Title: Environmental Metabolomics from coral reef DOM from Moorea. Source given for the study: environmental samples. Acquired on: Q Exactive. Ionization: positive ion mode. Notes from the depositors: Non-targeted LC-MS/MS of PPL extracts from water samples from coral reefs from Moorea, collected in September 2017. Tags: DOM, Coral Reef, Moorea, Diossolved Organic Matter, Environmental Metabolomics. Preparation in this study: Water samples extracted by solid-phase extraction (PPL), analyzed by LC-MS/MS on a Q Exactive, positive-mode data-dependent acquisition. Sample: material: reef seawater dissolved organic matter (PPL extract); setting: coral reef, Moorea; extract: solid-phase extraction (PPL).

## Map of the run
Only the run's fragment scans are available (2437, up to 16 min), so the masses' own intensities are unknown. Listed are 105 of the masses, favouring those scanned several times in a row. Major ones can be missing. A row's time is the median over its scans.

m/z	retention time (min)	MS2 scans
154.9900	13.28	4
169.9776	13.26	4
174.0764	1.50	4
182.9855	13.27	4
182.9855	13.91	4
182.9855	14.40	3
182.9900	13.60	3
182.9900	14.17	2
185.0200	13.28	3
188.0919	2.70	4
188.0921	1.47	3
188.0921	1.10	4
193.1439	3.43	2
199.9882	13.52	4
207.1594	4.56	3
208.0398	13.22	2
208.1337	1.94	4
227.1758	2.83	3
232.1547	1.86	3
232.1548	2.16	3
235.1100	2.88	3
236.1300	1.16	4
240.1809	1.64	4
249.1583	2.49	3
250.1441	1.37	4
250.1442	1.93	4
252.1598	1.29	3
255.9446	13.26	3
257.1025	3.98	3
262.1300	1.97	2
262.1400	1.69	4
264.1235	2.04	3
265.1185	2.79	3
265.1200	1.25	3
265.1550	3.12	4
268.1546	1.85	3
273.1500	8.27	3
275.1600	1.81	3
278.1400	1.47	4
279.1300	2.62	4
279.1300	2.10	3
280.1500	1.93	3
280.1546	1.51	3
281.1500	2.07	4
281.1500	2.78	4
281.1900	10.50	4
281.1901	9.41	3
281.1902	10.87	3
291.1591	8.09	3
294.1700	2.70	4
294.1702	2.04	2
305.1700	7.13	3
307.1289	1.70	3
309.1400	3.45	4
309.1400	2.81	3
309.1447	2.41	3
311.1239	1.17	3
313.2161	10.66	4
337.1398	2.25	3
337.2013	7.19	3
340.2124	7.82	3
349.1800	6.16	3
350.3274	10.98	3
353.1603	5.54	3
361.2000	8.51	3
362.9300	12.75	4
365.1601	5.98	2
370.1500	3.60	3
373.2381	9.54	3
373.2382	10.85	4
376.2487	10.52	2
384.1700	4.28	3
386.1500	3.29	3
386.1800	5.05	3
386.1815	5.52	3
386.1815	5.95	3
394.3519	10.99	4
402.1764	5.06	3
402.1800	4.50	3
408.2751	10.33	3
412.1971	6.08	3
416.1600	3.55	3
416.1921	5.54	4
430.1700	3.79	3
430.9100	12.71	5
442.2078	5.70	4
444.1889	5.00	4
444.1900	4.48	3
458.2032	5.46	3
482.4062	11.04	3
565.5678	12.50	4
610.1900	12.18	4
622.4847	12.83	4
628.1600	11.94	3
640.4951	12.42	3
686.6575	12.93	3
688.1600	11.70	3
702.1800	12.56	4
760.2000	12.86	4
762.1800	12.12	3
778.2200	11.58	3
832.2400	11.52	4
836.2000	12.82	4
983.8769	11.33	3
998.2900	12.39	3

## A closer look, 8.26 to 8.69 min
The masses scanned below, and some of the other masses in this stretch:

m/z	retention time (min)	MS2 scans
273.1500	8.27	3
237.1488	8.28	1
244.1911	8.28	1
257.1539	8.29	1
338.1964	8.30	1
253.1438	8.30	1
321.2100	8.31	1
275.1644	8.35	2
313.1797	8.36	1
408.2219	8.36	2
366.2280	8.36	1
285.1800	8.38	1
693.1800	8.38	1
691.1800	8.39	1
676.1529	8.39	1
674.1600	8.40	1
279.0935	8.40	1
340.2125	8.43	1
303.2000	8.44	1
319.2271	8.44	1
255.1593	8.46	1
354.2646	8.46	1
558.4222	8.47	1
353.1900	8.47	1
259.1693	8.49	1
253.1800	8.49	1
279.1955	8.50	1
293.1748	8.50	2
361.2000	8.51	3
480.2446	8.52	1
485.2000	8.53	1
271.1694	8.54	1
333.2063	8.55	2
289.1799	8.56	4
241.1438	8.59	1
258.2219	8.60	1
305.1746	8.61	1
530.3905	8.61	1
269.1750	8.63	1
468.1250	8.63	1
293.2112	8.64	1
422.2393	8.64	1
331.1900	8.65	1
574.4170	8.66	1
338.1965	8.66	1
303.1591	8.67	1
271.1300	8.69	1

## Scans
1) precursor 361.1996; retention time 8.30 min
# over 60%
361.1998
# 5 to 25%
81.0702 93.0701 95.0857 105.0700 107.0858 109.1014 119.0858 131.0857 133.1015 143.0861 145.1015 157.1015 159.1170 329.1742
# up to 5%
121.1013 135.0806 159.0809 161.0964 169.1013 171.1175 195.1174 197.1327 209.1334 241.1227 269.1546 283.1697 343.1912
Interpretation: The ion is C21H29O5+. Estimated probability 1.00.
Annotated peaks:
- 81.0702: C6H9+
- 93.0701: C7H9+
- 95.0857: C7H11+
- 105.0700: C8H9+
- 107.0858: C8H11+
- 109.1014: C8H13+
- 119.0858: C9H11+
- 121.1013: C9H13+
- 131.0857: C10H11+
- 133.1015: C10H13+
- 135.0806: C9H11O+
- 143.0861: C11H11+
- 157.1015: C12H13+
- 159.0809: C11H11O+
- 159.1170: C12H15+
- 161.0964: C11H13O+
- 169.1013: C13H13+
- 171.1175: C13H15+
- 195.1174: C15H15+
- 197.1327: C15H17+
- 209.1334: C16H17+
- 241.1227: C16H17O2+
- 269.1546: C18H21O2+ loss of C3H8O3
- 283.1697: C19H23O2+ loss of C2H6O3
- 329.1742: C20H25O4+ loss of CH4O
- 343.1912: C21H27O4+ loss of H2O
- 361.1998: C21H29O5+ (precursor)

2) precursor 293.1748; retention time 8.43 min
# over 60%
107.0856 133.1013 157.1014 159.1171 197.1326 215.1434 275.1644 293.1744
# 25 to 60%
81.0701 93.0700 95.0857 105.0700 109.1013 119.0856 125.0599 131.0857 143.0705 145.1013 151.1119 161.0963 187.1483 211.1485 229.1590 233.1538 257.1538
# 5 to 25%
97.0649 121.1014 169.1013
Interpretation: The ion is C17H25O4+. Estimated probability 1.00.
Annotated peaks:
- 81.0701: C6H9+
- 93.0700: C7H9+
- 95.0857: C7H11+
- 97.0649: C6H9O+
- 105.0700: C8H9+
- 107.0856: C8H11+
- 109.1013: C8H13+
- 119.0856: C9H11+
- 121.1014: C9H13+
- 125.0599: C7H9O2+
- 131.0857: C10H11+
- 133.1013: C10H13+
- 143.0705: C7H11O3+
- 151.1119: C10H15O+
- 157.1014: C12H13+
- 159.1171: C12H15+
- 161.0963: C11H13O+
- 187.1483: C14H19+
- 197.1326: C15H17+
- 211.1485: C16H19+
- 215.1434: C15H19O+ loss of C2H6O3
- 229.1590: C16H21O+ loss of CH2O2 + H2O
- 233.1538: C15H21O2+ loss of C2H4O2
- 257.1538: C17H21O2+ loss of 2 H2O
- 275.1644: C17H23O3+ loss of H2O
- 293.1744: C17H25O4+ (precursor)

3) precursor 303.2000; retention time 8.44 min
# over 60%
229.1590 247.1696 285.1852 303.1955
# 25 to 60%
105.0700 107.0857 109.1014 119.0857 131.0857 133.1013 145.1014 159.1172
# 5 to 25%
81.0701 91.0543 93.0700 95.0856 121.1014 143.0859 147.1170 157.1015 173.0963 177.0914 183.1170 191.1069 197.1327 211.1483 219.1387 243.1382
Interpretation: Probably not a sample metabolite as such: calcium adduct ion, CaC18H31O+. Estimated probability 0.53.

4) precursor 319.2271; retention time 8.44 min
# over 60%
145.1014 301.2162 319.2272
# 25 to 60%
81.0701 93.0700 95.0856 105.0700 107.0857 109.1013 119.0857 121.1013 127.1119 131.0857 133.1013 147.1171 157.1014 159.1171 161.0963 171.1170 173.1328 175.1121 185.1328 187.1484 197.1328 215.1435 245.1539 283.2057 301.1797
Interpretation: The ion is C20H31O3+. Estimated probability 1.00.
Annotated peaks:
- 81.0701: C6H9+
- 93.0700: C7H9+
- 95.0856: C7H11+
- 105.0700: C8H9+
- 107.0857: C8H11+
- 109.1013: C8H13+
- 119.0857: C9H11+
- 121.1013: C9H13+
- 127.1119: C8H15O+
- 131.0857: C10H11+
- 133.1013: C10H13+
- 147.1171: C11H15+
- 157.1014: C12H13+
- 159.1171: C12H15+
- 161.0963: C11H13O+
- 171.1170: C13H15+
- 173.1328: C13H17+
- 175.1121: C12H15O+
- 185.1328: C14H17+
- 187.1484: C14H19+
- 215.1435: C15H19O+
- 245.1539: C16H21O2+ loss of C4H10O
- 283.2057: C20H27O+ loss of 2 H2O
- 301.2162: C20H29O2+ loss of H2O
- 319.2272: C20H31O3+ (precursor)

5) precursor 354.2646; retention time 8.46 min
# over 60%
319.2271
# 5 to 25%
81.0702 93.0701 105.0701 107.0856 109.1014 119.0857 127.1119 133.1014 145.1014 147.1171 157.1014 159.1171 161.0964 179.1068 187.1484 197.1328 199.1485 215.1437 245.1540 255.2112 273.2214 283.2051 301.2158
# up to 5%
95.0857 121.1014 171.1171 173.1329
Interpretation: C20H36NO4+; most likely C20H32O4 as [M+NH4]+. No structure assigned. Estimated probability 0.97.
Annotated peaks:
- 81.0702: C6H9+
- 93.0701: C7H9+
- 95.0857: C7H11+
- 105.0701: C8H9+
- 107.0856: C8H11+
- 109.1014: C8H13+
- 119.0857: C9H11+
- 121.1014: C9H13+
- 127.1119: C8H15O+
- 133.1014: C10H13+
- 147.1171: C11H15+
- 157.1014: C12H13+
- 159.1171: C12H15+
- 161.0964: C11H13O+
- 171.1171: C13H15+
- 173.1329: C13H17+
- 179.1068: C11H15O2+
- 187.1484: C14H19+
- 255.2112: C19H27+
- 273.2214: C19H29O+
- 301.2158: C20H29O2+ loss of 2 H2O + NH3
- 319.2271: C20H31O3+ loss of H2O + NH3

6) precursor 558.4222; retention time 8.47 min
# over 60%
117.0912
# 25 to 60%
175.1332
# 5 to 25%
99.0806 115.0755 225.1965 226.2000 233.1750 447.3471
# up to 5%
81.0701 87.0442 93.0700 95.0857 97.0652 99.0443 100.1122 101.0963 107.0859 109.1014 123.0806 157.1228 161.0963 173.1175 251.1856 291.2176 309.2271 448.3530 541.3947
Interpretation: [M+NH4]+ of C27H56O10; best candidate, uncertain: PPG (9), CC(O)COC(C)COC(C)COC(C)COC(C)COC(C)COC(C)COC(C)COC(C)CO. Estimated probability 0.66. Likely class: Organooxygen compounds.
Chance of each structure for C27H56O10 [M+NH4]+:
- PPG (9), CC(O)COC(C)COC(C)COC(C)COC(C)COC(C)COC(C)COC(C)COC(C)CO 0.66
- none of these 0.34
Annotated peaks:
- 99.0806: C6H11O+
- 101.0963: C6H13O+
- 115.0755: C6H11O2+
- 117.0912: C6H13O2+
- 175.1332: C9H19O3+
- 233.1750: C12H25O4+

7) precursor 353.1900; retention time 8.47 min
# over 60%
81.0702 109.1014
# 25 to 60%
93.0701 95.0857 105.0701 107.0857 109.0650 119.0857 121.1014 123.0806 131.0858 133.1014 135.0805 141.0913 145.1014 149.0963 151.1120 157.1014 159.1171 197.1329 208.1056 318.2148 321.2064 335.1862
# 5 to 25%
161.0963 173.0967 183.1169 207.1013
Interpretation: Candidate ion formulas, none certain: C26H25O+, score 0.53; C18H29N2O3S+, score 0.44. Assuming C26H25O+: fragment formulas: 197.1329 C15H17+, 183.1169 C14H15+, 173.0967 C12H13O+, 161.0963 C11H13O+, 159.1171 C12H15+, 157.1014 C12H13+, 151.1120 C10H15O+, 149.0963 C10H13O+, 135.0805 C9H11O+, 133.1014 C10H13+, 131.0858 C10H11+, 123.0806 C8H11O+, 121.1014 C9H13+, 119.0857 C9H11+, 109.1014 C8H13+, 109.0650 C7H9O+, 107.0857 C8H11+, 105.0701 C8H9+, 95.0857 C7H11+, 93.0701 C7H9+, 81.0702 C6H9+. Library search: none.

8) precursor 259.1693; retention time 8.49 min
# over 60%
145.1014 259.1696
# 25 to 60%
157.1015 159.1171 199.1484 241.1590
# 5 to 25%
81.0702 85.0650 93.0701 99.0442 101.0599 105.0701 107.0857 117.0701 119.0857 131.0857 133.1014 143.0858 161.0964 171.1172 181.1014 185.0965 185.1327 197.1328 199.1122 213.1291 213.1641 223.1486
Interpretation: The ion is C17H23O2+. Estimated probability 1.00.
Annotated peaks:
- 81.0702: C6H9+
- 85.0650: C5H9O+
- 93.0701: C7H9+
- 99.0442: C5H7O2+
- 101.0599: C5H9O2+
- 105.0701: C8H9+
- 107.0857: C8H11+
- 117.0701: C9H9+
- 119.0857: C9H11+
- 131.0857: C10H11+
- 133.1014: C10H13+
- 143.0858: C11H11+
- 157.1015: C12H13+
- 159.1171: C12H15+
- 161.0964: C11H13O+ loss of C6H10O
- 171.1172: C13H15+ loss of C4H8O2
- 181.1014: C14H13+
- 185.0965: C13H13O+ loss of C4H10O
- 185.1327: C14H17+ loss of C3H6O2
- 197.1328: C15H17+ loss of C2H6O2
- 199.1122: C14H15O+ loss of C3H8O
- 199.1484: C15H19+ loss of C2H4O2
- 213.1641: C16H21+ loss of CH2O2
- 223.1486: C17H19+ loss of 2 H2O
- 241.1590: C17H21O+ loss of H2O
- 259.1696: C17H23O2+ (precursor)

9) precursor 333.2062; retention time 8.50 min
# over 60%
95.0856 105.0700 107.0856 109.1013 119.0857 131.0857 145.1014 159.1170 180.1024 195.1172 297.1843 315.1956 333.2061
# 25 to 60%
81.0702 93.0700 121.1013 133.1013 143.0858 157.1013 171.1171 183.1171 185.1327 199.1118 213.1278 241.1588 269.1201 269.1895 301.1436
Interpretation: C20H29O4+; most likely C20H28O4 as [M+H]+. No structure assigned. Estimated probability 0.71.
Annotated peaks:
- 81.0702: C6H9+
- 93.0700: C7H9+
- 95.0856: C7H11+
- 105.0700: C8H9+
- 107.0856: C8H11+
- 109.1013: C8H13+
- 119.0857: C9H11+
- 121.1013: C9H13+
- 131.0857: C10H11+
- 133.1013: C10H13+
- 143.0858: C11H11+
- 157.1013: C12H13+
- 159.1170: C12H15+
- 171.1171: C13H15+
- 183.1171: C14H15+
- 185.1327: C14H17+
- 199.1118: C14H15O+
- 213.1278: C15H17O+
- 241.1588: C17H21O+ loss of C3H8O3
- 269.1895: C19H25O+ loss of CH2O2 + H2O
- 315.1956: C20H27O3+ loss of H2O
- 333.2061: C20H29O4+ (precursor)

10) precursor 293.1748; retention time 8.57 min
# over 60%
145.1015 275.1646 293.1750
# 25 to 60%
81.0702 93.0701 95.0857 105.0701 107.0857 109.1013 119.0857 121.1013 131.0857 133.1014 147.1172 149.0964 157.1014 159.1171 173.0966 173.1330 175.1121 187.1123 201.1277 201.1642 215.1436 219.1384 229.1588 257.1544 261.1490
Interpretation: The ion is C17H25O4+. Estimated probability 1.00.
Annotated peaks:
- 81.0702: C6H9+
- 93.0701: C7H9+
- 95.0857: C7H11+
- 105.0701: C8H9+
- 107.0857: C8H11+
- 109.1013: C8H13+
- 119.0857: C9H11+
- 121.1013: C9H13+
- 131.0857: C10H11+
- 133.1014: C10H13+
- 147.1172: C11H15+
- 149.0964: C10H13O+
- 157.1014: C12H13+
- 159.1171: C12H15+
- 173.0966: C12H13O+
- 173.1330: C13H17+
- 175.1121: C12H15O+
- 187.1123: C13H15O+
- 201.1277: C14H17O+ loss of C3H8O3
- 201.1642: C15H21+ loss of C2H4O4
- 215.1436: C15H19O+ loss of C2H6O3
- 219.1384: C14H19O2+ loss of C3H6O2
- 229.1588: C16H21O+ loss of CH2O2 + H2O
- 257.1544: C17H21O2+ loss of 2 H2O
- 261.1490: C16H21O3+ loss of CH4O
- 275.1646: C17H23O3+ loss of H2O
- 293.1750: C17H25O4+ (precursor)

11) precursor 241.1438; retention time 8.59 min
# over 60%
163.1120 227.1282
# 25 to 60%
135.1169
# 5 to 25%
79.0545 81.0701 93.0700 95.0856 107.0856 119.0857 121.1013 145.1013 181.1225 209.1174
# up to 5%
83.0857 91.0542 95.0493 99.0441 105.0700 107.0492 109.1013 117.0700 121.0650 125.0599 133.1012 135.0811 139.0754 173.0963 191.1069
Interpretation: C13H21O4+; most likely C13H20O4 as [M+H]+. No structure assigned. Estimated probability 0.99.
Annotated peaks:
- 79.0545: C6H7+
- 81.0701: C6H9+
- 93.0700: C7H9+
- 95.0856: C7H11+
- 107.0492: C7H7O+
- 107.0856: C8H11+
- 119.0857: C9H11+
- 121.1013: C9H13+
- 135.1169: C10H15+
- 163.1120: C11H15O+ loss of C2H6O3
- 181.1225: C11H17O2+ loss of C2H4O2
- 209.1174: C12H17O3+ loss of CH4O
- 227.1282: C12H19O4+ loss of CH2

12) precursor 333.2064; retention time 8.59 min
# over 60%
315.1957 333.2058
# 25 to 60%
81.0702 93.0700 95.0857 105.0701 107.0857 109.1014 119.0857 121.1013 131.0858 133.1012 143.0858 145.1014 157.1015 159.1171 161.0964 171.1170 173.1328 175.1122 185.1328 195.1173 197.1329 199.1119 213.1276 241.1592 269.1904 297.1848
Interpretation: The ion is C20H29O4+. Estimated probability 1.00.
Annotated peaks:
- 81.0702: C6H9+
- 93.0700: C7H9+
- 95.0857: C7H11+
- 105.0701: C8H9+
- 107.0857: C8H11+
- 109.1014: C8H13+
- 119.0857: C9H11+
- 121.1013: C9H13+
- 131.0858: C10H11+
- 133.1012: C10H13+
- 143.0858: C11H11+
- 157.1015: C12H13+
- 159.1171: C12H15+
- 161.0964: C11H13O+
- 171.1170: C13H15+
- 173.1328: C13H17+
- 175.1122: C12H15O+
- 185.1328: C14H17+
- 197.1329: C15H17+
- 199.1119: C14H15O+
- 213.1276: C15H17O+
- 241.1592: C17H21O+ loss of C3H8O3
- 269.1904: C19H25O+ loss of CH2O2 + H2O
- 297.1848: C20H25O2+ loss of 2 H2O
- 315.1957: C20H27O3+ loss of H2O
- 333.2058: C20H29O4+ (precursor)

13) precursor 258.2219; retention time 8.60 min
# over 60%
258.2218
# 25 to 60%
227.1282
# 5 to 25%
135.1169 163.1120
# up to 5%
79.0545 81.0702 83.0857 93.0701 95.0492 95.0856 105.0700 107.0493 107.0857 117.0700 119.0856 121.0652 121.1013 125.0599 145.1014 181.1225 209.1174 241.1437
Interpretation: Small ions: 135.1169 C10H15+, 95.0856 C7H11+. No formula scored well. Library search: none.

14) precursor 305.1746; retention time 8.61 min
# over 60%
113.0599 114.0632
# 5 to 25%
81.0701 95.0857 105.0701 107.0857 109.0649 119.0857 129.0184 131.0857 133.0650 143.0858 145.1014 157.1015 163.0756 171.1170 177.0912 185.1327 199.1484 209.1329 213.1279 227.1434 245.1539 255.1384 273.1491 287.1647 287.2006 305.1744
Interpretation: The ion is C18H25O4+. Estimated probability 0.99.
Annotated peaks:
- 81.0701: C6H9+
- 95.0857: C7H11+
- 105.0701: C8H9+
- 107.0857: C8H11+
- 109.0649: C7H9O+
- 113.0599: C6H9O2+
- 119.0857: C9H11+
- 129.0184: C5H5O4+
- 131.0857: C10H11+
- 133.0650: C9H9O+
- 143.0858: C11H11+
- 157.1015: C12H13+
- 163.0756: C10H11O2+
- 171.1170: C13H15+
- 177.0912: C11H13O2+
- 185.1327: C14H17+
- 199.1484: C15H19+
- 209.1329: C16H17+
- 213.1279: C15H17O+ loss of C3H8O3
- 227.1434: C16H19O+ loss of C2H6O3
- 245.1539: C16H21O2+ loss of C2H4O2
- 255.1384: C17H19O2+
- 273.1491: C17H21O3+ loss of CH4O
- 287.1647: C18H23O3+ loss of H2O
- 305.1744: C18H25O4+ (precursor)

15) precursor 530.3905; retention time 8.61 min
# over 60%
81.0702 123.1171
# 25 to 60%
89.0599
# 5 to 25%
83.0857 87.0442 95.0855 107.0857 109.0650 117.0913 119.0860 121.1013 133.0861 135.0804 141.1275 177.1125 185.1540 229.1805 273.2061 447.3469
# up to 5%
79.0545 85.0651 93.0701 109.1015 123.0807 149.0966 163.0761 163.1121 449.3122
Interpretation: C25H56NO10+; most likely C25H52O10 as [M+NH4]+. No structure assigned. Estimated probability 0.85.
Annotated peaks:
- 79.0545: C6H7+
- 81.0702: C6H9+
- 83.0857: C6H11+
- 85.0651: C5H9O+
- 87.0442: C4H7O2+
- 89.0599: C4H9O2+
- 93.0701: C7H9+
- 95.0855: C7H11+
- 107.0857: C8H11+
- 109.0650: C7H9O+
- 109.1015: C8H13+
- 117.0913: C6H13O2+
- 119.0860: C9H11+
- 121.1013: C9H13+
- 123.0807: C8H11O+
- 123.1171: C9H15+
- 133.0861: C6H13O3+
- 135.0804: C9H11O+
- 141.1275: C9H17O+
- 149.0966: C10H13O+
- 163.0761: C10H11O2+
- 163.1121: C11H15O+
- 177.1125: C8H17O4+
- 185.1540: C11H21O2+
- 229.1805: C13H25O3+
- 273.2061: C15H29O4+
- 449.3122: C23H45O8+

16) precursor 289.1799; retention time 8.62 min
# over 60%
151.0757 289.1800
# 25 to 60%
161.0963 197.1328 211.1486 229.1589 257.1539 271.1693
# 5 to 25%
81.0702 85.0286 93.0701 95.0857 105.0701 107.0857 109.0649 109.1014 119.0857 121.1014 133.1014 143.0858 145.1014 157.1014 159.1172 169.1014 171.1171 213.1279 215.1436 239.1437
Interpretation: The ion is C18H25O3+. Estimated probability 0.99.
Annotated peaks:
- 81.0702: C6H9+
- 85.0286: C4H5O2+
- 93.0701: C7H9+
- 95.0857: C7H11+
- 105.0701: C8H9+
- 107.0857: C8H11+
- 109.0649: C7H9O+
- 109.1014: C8H13+
- 119.0857: C9H11+
- 121.1014: C9H13+
- 133.1014: C10H13+
- 143.0858: C11H11+
- 151.0757: C9H11O2+
- 157.1014: C12H13+
- 159.1172: C12H15+
- 161.0963: C11H13O+
- 169.1014: C13H13+
- 171.1171: C13H15+
- 197.1328: C15H17+ loss of C3H8O3
- 211.1486: C16H19+ loss of C2H6O3
- 213.1279: C15H17O+ loss of C3H8O2
- 215.1436: C15H19O+ loss of C3H6O2
- 229.1589: C16H21O+ loss of C2H4O2
- 239.1437: C17H19O+
- 257.1539: C17H21O2+ loss of CH4O
- 271.1693: C18H23O2+ loss of H2O
- 289.1800: C18H25O3+ (precursor)

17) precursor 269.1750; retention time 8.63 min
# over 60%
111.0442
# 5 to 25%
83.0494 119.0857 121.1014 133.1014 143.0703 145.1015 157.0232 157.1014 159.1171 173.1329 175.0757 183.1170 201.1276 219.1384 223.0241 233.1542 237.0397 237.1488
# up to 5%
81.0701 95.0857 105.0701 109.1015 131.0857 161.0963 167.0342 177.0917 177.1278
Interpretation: C15H25O4+; most likely C15H24O4 as [M+H]+. No structure assigned. Estimated probability 0.74.
Annotated peaks:
- 81.0701: C6H9+
- 83.0494: C5H7O+
- 95.0857: C7H11+
- 105.0701: C8H9+
- 109.1015: C8H13+
- 111.0442: C6H7O2+
- 119.0857: C9H11+
- 121.1014: C9H13+
- 131.0857: C10H11+
- 133.1014: C10H13+
- 143.0703: C7H11O3+
- 157.1014: C12H13+
- 159.1171: C12H15+
- 173.1329: C13H17+
- 177.1278: C12H17O+ loss of C3H8O3
- 183.1170: C14H15+
- 201.1276: C14H17O+
- 219.1384: C14H19O2+
- 233.1542: C15H21O2+ loss of 2 H2O
- 237.1488: C14H21O3+ loss of CH4O

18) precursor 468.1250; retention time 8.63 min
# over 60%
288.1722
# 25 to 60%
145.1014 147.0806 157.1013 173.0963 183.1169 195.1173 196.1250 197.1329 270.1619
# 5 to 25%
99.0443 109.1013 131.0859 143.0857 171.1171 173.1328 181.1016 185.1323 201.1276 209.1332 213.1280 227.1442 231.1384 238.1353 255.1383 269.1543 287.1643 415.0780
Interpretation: Small ions: 173.1328 C13H17+, 171.1171 C13H15+, 157.1013 C12H13+, 143.0857 C11H11+, 131.0859 C10H11+, 109.1013 C8H13+, 99.0443 C5H7O2+. Candidate ion formulas, none certain: C15H28NNaO12P+, score 0.10. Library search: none.

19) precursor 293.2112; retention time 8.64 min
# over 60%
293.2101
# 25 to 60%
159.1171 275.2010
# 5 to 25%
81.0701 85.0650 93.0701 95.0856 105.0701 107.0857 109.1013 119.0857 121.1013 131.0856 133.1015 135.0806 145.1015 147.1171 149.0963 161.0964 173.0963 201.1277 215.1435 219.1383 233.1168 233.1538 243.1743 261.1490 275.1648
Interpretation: The ion is C18H29O3+. Estimated probability 0.99.
Annotated peaks:
- 81.0701: C6H9+
- 85.0650: C5H9O+
- 93.0701: C7H9+
- 95.0856: C7H11+
- 105.0701: C8H9+
- 107.0857: C8H11+
- 109.1013: C8H13+
- 119.0857: C9H11+
- 121.1013: C9H13+
- 131.0856: C10H11+
- 133.1015: C10H13+
- 135.0806: C9H11O+
- 147.1171: C11H15+
- 149.0963: C10H13O+
- 159.1171: C12H15+
- 161.0964: C11H13O+
- 215.1435: C15H19O+
- 219.1383: C14H19O2+ loss of C4H10O
- 233.1538: C15H21O2+ loss of C3H8O
- 243.1743: C17H23O+
- 275.2010: C18H27O2+ loss of H2O
- 293.2101: C18H29O3+ (precursor)

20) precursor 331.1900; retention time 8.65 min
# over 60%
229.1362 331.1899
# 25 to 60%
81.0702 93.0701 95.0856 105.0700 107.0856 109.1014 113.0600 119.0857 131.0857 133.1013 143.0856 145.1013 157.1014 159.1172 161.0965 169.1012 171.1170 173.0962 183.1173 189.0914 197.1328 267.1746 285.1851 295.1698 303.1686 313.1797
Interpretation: Tentative composition C20H27O4+. Estimated probability 0.57.
Annotated peaks:
- 81.0702: C6H9+
- 93.0701: C7H9+
- 95.0856: C7H11+
- 105.0700: C8H9+
- 107.0856: C8H11+
- 109.1014: C8H13+
- 113.0600: C6H9O2+
- 119.0857: C9H11+
- 131.0857: C10H11+
- 133.1013: C10H13+
- 143.0856: C11H11+
- 157.1014: C12H13+
- 159.1172: C12H15+
- 161.0965: C11H13O+
- 169.1012: C13H13+
- 171.1170: C13H15+
- 173.0962: C12H13O+
- 183.1173: C14H15+
- 189.0914: C12H13O2+
- 197.1328: C15H17+
- 267.1746: C19H23O+ loss of CH2O2 + H2O
- 285.1851: C19H25O2+ loss of CH2O2
- 295.1698: C20H23O2+ loss of 2 H2O
- 313.1797: C20H25O3+ loss of H2O
- 331.1899: C20H27O4+ (precursor)

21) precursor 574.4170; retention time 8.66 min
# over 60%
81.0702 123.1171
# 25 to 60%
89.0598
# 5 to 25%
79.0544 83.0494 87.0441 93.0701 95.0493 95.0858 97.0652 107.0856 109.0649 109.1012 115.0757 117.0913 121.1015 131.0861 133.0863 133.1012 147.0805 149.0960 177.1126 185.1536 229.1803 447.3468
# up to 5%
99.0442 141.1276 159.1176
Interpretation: Tentative composition C27H60NO11+. Estimated probability 0.53.
Annotated peaks:
- 79.0544: C6H7+
- 81.0702: C6H9+
- 83.0494: C5H7O+
- 87.0441: C4H7O2+
- 89.0598: C4H9O2+
- 93.0701: C7H9+
- 95.0493: C6H7O+
- 95.0858: C7H11+
- 97.0652: C6H9O+
- 99.0442: C5H7O2+
- 107.0856: C8H11+
- 109.0649: C7H9O+
- 109.1012: C8H13+
- 115.0757: C6H11O2+
- 117.0913: C6H13O2+
- 121.1015: C9H13+
- 123.1171: C9H15+
- 131.0861: C10H11+
- 133.0863: C6H13O3+
- 133.1012: C10H13+
- 141.1276: C9H17O+
- 147.0805: C10H11O+
- 149.0960: C10H13O+
- 159.1176: C12H15+
- 177.1126: C8H17O4+
- 185.1536: C11H21O2+
- 229.1803: C13H25O3+

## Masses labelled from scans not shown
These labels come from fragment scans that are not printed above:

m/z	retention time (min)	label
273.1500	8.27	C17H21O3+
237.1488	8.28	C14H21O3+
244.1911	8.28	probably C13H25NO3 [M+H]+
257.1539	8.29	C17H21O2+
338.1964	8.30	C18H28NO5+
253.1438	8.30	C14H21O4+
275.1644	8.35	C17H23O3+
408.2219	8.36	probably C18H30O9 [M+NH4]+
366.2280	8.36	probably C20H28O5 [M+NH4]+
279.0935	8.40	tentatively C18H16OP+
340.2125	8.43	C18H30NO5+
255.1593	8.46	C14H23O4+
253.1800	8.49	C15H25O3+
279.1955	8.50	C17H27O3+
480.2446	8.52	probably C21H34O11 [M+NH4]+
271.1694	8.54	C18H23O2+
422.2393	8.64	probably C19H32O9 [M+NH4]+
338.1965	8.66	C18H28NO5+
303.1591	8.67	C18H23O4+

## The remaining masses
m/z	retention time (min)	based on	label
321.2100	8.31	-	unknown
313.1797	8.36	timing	probably [M+H-2H2O]+ of the molecule that gives 366.2280 (C20H28O5)
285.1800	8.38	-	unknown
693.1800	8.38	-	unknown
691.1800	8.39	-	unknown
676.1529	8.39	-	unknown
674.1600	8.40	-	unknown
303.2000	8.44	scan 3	probably a calcium adduct ion
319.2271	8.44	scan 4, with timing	probably [M+H-H2O]+ of the molecule that gives 354.2646 (C20H32O4)
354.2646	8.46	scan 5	probably C20H32O4 [M+NH4]+
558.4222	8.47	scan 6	tentatively PPG (9), C27H56O10 [M+NH4]+, usually a lab contaminant
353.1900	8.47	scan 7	unknown
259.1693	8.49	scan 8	C17H23O2+
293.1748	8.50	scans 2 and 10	C17H25O4+
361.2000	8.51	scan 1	C21H29O5+
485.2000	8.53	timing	probably [M+Na]+ of the molecule that gives 480.2446 (C21H34O11)
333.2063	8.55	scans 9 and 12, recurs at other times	probably C20H28O4 [M+H]+ (perhaps background, or a peak's tail)
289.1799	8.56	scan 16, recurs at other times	C18H25O3+ (perhaps background, or a peak's tail)
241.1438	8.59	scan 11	probably C13H20O4 [M+H]+
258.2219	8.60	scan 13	unknown
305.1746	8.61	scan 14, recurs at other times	C18H25O4+ (perhaps background, or a peak's tail)
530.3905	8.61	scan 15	probably C25H52O10 [M+NH4]+
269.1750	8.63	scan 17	probably C15H24O4 [M+H]+
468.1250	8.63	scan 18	unknown
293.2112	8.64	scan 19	C18H29O3+
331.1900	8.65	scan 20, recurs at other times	tentatively C20H27O4+ (perhaps background, or a peak's tail)
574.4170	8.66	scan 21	tentatively C27H60NO11+
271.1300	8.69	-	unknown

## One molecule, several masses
- At 8.36 min, 2 masses probably come from one molecule, C20H28O5: 366.2280 [M+NH4]+ and 313.1797 [M+H-2H2O]+.
- At 8.46 min, 2 masses probably come from one molecule, C20H32O4: 354.2646 [M+NH4]+ and 319.2271 [M+H-H2O]+.
- At 8.52 min, 2 masses probably come from one molecule, C21H34O11: 480.2446 [M+NH4]+ and 485.2000 [M+Na]+.